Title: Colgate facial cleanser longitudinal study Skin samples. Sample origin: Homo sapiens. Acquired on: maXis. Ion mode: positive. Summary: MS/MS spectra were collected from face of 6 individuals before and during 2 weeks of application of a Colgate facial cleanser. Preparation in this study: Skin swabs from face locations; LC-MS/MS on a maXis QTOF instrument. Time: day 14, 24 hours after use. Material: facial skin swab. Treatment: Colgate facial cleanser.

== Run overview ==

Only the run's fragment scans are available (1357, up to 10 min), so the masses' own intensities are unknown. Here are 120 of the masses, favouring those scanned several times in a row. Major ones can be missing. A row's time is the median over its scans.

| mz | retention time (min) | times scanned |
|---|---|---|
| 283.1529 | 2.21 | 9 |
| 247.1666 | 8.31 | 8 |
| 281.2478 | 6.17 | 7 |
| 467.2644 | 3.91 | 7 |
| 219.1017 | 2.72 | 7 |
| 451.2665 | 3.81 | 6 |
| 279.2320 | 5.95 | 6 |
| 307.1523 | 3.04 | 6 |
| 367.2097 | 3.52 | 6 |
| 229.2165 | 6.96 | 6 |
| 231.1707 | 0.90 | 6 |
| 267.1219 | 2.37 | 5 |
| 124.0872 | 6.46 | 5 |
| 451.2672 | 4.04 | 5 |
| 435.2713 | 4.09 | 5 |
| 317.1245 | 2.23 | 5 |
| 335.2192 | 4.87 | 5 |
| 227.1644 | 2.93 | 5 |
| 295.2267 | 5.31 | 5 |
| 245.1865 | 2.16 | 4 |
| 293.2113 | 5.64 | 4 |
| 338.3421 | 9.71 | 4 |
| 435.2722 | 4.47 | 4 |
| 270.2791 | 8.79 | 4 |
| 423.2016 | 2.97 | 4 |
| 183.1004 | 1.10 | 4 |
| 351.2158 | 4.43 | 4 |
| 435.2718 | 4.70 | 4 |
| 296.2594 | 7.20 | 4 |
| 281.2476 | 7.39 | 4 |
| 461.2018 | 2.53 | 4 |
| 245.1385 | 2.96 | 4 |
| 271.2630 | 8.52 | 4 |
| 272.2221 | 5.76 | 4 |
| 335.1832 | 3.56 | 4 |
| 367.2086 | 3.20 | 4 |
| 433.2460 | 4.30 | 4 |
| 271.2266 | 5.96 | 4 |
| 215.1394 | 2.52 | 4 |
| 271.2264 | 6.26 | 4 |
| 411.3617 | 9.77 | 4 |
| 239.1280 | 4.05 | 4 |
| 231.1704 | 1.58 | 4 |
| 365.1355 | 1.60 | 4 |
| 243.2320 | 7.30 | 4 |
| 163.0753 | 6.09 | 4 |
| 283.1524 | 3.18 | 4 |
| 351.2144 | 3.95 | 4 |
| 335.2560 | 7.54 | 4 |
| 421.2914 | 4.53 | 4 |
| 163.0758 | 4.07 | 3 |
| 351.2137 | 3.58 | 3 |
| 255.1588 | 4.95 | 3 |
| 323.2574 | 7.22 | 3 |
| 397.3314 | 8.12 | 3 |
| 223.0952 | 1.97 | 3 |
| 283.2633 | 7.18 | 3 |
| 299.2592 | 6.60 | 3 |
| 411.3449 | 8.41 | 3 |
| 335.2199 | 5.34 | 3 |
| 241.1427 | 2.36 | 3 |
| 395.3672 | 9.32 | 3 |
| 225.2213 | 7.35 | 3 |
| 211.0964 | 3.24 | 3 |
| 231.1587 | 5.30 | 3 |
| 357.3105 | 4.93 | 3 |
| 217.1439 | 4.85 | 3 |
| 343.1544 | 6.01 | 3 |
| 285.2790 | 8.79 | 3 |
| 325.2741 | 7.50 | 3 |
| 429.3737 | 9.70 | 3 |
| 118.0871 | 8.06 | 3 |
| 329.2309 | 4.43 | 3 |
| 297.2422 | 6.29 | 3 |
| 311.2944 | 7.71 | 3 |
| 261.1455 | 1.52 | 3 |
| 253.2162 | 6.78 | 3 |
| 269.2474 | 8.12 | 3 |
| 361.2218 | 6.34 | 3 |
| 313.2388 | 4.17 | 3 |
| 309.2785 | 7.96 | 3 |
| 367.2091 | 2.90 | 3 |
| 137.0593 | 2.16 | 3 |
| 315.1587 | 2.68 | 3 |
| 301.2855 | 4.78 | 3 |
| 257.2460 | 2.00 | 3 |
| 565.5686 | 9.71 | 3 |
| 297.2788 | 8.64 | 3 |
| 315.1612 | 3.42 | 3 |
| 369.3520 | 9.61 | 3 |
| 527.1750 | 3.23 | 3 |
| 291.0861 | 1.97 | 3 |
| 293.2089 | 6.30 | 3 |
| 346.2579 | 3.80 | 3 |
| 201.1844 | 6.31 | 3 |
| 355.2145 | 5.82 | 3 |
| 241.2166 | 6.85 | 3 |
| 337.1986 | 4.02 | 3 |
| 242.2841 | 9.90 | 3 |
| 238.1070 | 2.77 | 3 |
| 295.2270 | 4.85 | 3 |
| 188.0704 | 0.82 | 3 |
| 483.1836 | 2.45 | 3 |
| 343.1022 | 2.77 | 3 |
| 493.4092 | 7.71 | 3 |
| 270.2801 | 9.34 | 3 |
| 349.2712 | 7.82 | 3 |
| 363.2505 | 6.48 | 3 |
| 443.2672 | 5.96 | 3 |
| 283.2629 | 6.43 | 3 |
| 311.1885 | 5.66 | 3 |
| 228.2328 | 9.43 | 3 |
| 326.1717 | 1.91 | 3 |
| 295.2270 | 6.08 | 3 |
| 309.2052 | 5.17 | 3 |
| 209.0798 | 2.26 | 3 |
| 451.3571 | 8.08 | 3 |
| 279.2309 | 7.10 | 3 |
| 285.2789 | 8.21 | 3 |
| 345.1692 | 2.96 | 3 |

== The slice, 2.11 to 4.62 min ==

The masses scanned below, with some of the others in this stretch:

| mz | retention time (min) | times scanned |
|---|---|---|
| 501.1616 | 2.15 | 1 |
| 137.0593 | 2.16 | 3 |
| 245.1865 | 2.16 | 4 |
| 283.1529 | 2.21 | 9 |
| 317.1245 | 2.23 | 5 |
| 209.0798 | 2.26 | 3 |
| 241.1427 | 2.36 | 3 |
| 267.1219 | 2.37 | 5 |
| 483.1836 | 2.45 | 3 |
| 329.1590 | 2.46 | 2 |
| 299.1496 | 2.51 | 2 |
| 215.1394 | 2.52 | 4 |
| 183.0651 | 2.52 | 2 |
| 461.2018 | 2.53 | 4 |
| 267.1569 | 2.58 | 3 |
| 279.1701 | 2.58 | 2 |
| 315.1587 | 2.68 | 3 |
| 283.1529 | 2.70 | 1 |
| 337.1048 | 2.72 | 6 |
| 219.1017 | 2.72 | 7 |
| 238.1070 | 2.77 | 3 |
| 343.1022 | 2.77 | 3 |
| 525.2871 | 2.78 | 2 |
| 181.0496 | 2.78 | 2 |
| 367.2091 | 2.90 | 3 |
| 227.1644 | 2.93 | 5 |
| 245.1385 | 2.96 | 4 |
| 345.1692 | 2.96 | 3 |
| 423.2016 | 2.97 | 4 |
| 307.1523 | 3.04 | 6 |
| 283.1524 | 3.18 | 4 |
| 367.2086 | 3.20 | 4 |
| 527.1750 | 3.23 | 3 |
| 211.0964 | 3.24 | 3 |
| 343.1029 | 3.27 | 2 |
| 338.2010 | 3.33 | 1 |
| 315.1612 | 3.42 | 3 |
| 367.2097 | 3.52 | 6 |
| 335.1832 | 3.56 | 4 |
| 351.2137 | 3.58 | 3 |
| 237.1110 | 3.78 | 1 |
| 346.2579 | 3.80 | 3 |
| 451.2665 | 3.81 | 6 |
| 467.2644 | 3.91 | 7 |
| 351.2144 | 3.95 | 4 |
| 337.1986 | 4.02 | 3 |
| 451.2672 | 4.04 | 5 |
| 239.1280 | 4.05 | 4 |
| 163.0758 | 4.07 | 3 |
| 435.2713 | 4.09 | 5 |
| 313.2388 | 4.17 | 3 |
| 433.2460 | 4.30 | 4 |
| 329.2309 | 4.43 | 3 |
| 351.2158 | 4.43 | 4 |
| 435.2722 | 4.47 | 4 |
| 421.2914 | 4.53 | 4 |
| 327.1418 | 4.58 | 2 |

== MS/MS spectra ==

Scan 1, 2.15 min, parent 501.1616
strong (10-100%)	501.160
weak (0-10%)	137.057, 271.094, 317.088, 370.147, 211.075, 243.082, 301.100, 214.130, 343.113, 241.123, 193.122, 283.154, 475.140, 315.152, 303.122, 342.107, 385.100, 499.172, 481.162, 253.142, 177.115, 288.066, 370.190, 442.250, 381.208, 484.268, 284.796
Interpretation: Ion formula probably C20H30NaO13+. This scan alone may not settle the call. (p = 0.59).
Annotated peaks:
  m/z 501.160 C20H30NaO13+ (precursor)
  m/z 475.140 C18H28NaO13+ loss of C2H2
  m/z 385.100 C13H21O13+
  m/z 317.088 C13H17O9+
  m/z 283.154 C15H23O5+
  m/z 271.094 C14H16NaO4+
  m/z 243.082 C18H11O+
  m/z 241.123 C16H17O2+
  m/z 211.075 C14H11O2+
  m/z 193.122 C12H17O2+
  m/z 137.057 C6H10NaO2+

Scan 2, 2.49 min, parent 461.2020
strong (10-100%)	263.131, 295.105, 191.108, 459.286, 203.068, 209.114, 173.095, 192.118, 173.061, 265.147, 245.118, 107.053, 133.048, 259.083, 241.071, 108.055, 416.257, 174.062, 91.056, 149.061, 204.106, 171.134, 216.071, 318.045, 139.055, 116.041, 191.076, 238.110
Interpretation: Ion formula C21H33O11+; adduct and structure open. This scan alone may not settle the call. Much of the strong signal is not assigned to this ion.

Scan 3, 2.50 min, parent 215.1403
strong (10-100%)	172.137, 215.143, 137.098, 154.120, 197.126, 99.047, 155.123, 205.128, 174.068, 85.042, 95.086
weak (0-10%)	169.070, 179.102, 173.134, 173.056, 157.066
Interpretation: Small ions: 137.098 C9H13O+, 95.086 C7H11+. Formula: undetermined. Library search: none.

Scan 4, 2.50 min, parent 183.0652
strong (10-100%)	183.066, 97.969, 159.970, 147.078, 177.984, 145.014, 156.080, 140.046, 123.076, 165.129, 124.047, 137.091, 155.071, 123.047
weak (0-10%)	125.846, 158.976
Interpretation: Ion formula C9H11O4+; adduct and structure open. This scan alone may not settle the call. Much of the strong signal is not assigned to this ion.

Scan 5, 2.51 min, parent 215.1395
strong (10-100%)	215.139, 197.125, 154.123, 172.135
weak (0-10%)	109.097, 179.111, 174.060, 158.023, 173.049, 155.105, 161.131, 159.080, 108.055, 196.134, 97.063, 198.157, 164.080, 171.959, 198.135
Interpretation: Ion formula probably C10H19N2O3+.

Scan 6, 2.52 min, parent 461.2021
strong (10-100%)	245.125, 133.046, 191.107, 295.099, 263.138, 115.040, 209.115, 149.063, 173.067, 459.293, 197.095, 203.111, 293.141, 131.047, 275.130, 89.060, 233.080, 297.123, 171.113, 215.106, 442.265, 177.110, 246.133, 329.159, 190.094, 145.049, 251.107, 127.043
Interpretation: Ion formula C21H33O11+; adduct and structure open. This scan alone may not settle the call. Much of the strong signal is not assigned to this ion.

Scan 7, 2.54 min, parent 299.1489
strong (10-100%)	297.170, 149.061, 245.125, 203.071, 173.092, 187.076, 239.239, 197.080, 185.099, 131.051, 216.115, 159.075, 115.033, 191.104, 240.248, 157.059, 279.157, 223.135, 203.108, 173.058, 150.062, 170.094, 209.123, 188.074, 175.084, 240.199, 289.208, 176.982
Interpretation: Ion formula probably C15H23O6+. This scan alone may not settle the call. Much of the strong signal is not assigned to this ion.

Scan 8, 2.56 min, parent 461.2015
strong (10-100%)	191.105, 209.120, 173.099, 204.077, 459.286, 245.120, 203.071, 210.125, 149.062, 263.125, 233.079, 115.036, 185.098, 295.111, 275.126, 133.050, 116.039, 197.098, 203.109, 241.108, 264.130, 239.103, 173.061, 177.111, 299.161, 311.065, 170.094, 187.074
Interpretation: Ion formula C21H33O11+; adduct and structure open. This scan alone may not settle the call. Much of the strong signal is not assigned to this ion.

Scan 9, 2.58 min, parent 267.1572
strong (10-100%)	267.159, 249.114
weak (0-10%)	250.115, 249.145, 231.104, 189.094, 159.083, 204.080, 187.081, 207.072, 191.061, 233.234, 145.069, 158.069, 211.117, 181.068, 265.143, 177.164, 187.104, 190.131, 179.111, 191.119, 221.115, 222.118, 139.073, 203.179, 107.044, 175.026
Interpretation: Ion formula probably C15H23O4+. This scan alone may not settle the call.

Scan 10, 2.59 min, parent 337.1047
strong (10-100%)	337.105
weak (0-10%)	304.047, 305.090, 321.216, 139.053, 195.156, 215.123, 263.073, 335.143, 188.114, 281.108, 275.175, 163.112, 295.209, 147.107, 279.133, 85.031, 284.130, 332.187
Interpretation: Ion formula probably C18H18NaO5+. This ion alone may not settle the call.

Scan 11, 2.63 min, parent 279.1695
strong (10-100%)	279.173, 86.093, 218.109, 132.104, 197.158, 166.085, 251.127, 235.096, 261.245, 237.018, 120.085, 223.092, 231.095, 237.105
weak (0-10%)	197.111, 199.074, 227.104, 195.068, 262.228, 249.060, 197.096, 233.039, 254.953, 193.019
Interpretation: Ion formula C15H23N2O3+; adduct and structure open. This scan alone may not settle the call.

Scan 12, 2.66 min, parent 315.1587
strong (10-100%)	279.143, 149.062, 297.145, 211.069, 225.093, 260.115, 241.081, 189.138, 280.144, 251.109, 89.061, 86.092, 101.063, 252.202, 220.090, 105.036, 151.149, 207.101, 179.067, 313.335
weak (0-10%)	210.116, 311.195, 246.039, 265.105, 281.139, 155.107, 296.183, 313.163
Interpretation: C19H23O4+; most likely C19H22O4 as [M+H]+. No structure assigned. Much of the strong signal is not assigned to this ion.

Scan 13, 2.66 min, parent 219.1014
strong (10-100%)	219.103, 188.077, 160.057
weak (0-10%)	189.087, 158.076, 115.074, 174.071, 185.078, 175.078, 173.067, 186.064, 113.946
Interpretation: Ion formula C13H15O3+; adduct and structure open. This scan alone may not settle the call.

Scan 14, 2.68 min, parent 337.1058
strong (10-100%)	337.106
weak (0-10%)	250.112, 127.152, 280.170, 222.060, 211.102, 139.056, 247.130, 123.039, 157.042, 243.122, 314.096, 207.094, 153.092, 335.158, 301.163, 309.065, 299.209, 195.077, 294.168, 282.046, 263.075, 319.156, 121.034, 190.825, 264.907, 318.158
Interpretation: Ion formula probably C18H18NaO5+. This ion alone may not settle the call.

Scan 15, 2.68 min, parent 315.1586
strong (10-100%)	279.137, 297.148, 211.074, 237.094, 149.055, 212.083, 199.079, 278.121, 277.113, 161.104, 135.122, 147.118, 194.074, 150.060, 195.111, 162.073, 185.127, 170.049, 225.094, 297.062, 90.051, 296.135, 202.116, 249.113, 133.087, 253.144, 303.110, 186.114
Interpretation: C19H23O4+; most likely C19H22O4 as [M+H]+. No structure assigned. Much of the strong signal is not assigned to this ion.

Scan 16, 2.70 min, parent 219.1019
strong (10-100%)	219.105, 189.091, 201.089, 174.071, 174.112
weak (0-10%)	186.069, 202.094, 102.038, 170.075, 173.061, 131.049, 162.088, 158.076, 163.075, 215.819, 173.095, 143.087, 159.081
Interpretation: Losses from the precursor: CH2O to 189.091, C2H6O to 173.061. Formula: undetermined. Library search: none.

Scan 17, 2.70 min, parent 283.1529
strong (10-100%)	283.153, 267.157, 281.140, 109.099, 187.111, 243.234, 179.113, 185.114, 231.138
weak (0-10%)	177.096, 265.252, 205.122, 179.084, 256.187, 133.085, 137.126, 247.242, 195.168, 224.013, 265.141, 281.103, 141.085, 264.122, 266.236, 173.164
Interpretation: Ion formula probably C15H23O5+.

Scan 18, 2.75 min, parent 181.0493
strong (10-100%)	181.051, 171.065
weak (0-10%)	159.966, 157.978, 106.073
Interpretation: Ion formula probably C9H9O4+. This scan alone may not settle the call.

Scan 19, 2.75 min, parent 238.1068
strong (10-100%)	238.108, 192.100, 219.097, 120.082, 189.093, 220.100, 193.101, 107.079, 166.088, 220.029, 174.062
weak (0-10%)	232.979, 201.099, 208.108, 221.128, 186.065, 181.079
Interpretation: Ion formula C12H16NO4+; adduct and structure open. This scan alone may not settle the call.

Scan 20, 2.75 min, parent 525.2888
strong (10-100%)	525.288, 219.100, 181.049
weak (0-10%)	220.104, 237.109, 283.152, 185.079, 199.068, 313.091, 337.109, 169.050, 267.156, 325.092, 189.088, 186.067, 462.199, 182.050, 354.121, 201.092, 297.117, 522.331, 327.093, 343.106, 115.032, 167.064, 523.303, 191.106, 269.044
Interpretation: [M+Na]+ of C22H46O12, probably undecaethylene glycol, OCCOCCOCCOCCOCCOCCOCCOCCOCCOCCOCCO. (p = 0.72). Likely class: Organooxygen compounds. This ion alone may not settle the call.
Annotated peaks:
  m/z 525.288 C22H46NaO12+ (precursor)
  m/z 337.109 C11H22NaO10+
  m/z 297.117 C11H21O9+
  m/z 201.092 C13H13O2+
  m/z 191.106 C12H15O2+
  m/z 185.079 C7H14NaO4+
  m/z 169.050 C8H9O4+

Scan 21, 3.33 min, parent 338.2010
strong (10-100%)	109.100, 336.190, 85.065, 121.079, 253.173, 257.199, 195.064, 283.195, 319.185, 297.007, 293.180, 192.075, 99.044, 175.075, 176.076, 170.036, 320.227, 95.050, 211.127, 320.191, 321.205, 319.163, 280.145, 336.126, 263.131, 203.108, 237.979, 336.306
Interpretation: Losses from the precursor: H2O to 320.191, CH3NO to 293.180. Small ions: 95.050 C6H7O+. Formula: undetermined. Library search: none.

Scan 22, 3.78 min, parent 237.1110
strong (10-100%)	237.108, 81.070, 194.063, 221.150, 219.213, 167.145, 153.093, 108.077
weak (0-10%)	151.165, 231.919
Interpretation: Ion formula probably C11H18NaO4+. This scan alone may not settle the call.

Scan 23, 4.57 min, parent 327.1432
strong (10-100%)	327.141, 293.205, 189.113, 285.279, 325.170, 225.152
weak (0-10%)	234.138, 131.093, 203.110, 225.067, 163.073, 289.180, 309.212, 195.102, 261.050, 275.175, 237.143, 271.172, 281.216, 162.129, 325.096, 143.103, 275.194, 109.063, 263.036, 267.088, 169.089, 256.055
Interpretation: Losses from the precursor: C5H8O4 to 195.102. Small ions: 162.129 C11H16N+. Formula: undetermined. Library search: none.

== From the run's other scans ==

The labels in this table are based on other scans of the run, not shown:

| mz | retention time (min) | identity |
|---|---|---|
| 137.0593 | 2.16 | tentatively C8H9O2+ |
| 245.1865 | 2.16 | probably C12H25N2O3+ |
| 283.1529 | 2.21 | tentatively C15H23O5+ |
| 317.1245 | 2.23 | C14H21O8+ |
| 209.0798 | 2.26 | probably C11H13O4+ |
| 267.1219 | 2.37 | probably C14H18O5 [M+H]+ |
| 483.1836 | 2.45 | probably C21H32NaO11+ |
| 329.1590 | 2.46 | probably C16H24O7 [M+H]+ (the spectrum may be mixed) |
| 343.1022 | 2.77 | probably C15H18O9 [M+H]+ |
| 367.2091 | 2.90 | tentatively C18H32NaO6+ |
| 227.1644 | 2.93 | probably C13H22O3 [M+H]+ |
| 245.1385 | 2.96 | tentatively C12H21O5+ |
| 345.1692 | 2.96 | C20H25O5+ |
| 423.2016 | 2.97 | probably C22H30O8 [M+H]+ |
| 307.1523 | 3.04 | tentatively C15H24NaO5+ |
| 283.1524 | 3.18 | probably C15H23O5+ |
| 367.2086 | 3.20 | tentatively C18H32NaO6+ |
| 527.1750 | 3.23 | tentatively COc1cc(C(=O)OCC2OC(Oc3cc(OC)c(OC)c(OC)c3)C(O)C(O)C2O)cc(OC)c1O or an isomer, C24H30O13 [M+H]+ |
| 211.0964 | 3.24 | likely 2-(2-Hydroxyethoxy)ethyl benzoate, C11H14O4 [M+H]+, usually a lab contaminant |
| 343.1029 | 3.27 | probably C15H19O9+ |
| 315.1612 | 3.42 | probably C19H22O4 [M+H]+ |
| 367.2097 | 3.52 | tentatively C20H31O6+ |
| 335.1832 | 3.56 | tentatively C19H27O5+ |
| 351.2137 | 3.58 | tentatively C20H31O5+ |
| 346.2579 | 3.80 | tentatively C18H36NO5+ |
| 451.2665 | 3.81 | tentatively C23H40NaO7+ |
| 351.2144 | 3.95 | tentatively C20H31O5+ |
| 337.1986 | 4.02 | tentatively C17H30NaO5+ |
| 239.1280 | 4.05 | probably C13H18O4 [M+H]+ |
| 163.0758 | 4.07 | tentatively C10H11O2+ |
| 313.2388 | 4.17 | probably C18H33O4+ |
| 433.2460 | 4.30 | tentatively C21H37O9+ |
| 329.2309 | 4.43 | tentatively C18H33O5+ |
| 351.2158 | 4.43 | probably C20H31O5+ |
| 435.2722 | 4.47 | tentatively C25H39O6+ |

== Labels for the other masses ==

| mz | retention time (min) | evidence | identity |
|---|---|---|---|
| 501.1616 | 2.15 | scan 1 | tentatively C20H30NaO13+ |
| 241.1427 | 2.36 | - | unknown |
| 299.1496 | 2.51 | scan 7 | tentatively C15H23O6+ (the spectrum may be mixed) |
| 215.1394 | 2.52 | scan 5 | tentatively C10H19N2O3+ |
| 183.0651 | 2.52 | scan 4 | probably C9H11O4+ (the spectrum may be mixed) |
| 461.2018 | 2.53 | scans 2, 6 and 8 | probably C21H33O11+ (the spectrum may be mixed) |
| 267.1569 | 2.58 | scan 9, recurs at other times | tentatively C15H23O4+ (perhaps background, or a peak's tail) |
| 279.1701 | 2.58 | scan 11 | probably C15H23N2O3+ |
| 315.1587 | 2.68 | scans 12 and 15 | probably C19H22O4 [M+H]+ (the spectrum may be mixed) |
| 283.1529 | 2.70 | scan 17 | tentatively C15H23O5+ |
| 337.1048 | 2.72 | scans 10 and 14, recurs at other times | tentatively C18H18NaO5+ (perhaps background, or a peak's tail) |
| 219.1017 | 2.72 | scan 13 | probably C13H15O3+ |
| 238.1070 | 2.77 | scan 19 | probably C12H16NO4+ |
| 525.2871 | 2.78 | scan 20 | likely undecaethylene glycol, C22H46O12 [M+Na]+, usually a lab contaminant |
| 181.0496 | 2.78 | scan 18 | tentatively C9H9O4+ |
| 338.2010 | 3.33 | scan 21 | unknown |
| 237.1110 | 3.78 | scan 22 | tentatively C11H18NaO4+ |
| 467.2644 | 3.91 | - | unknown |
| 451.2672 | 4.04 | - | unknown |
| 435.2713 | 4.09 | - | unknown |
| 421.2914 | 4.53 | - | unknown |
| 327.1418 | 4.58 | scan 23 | unknown |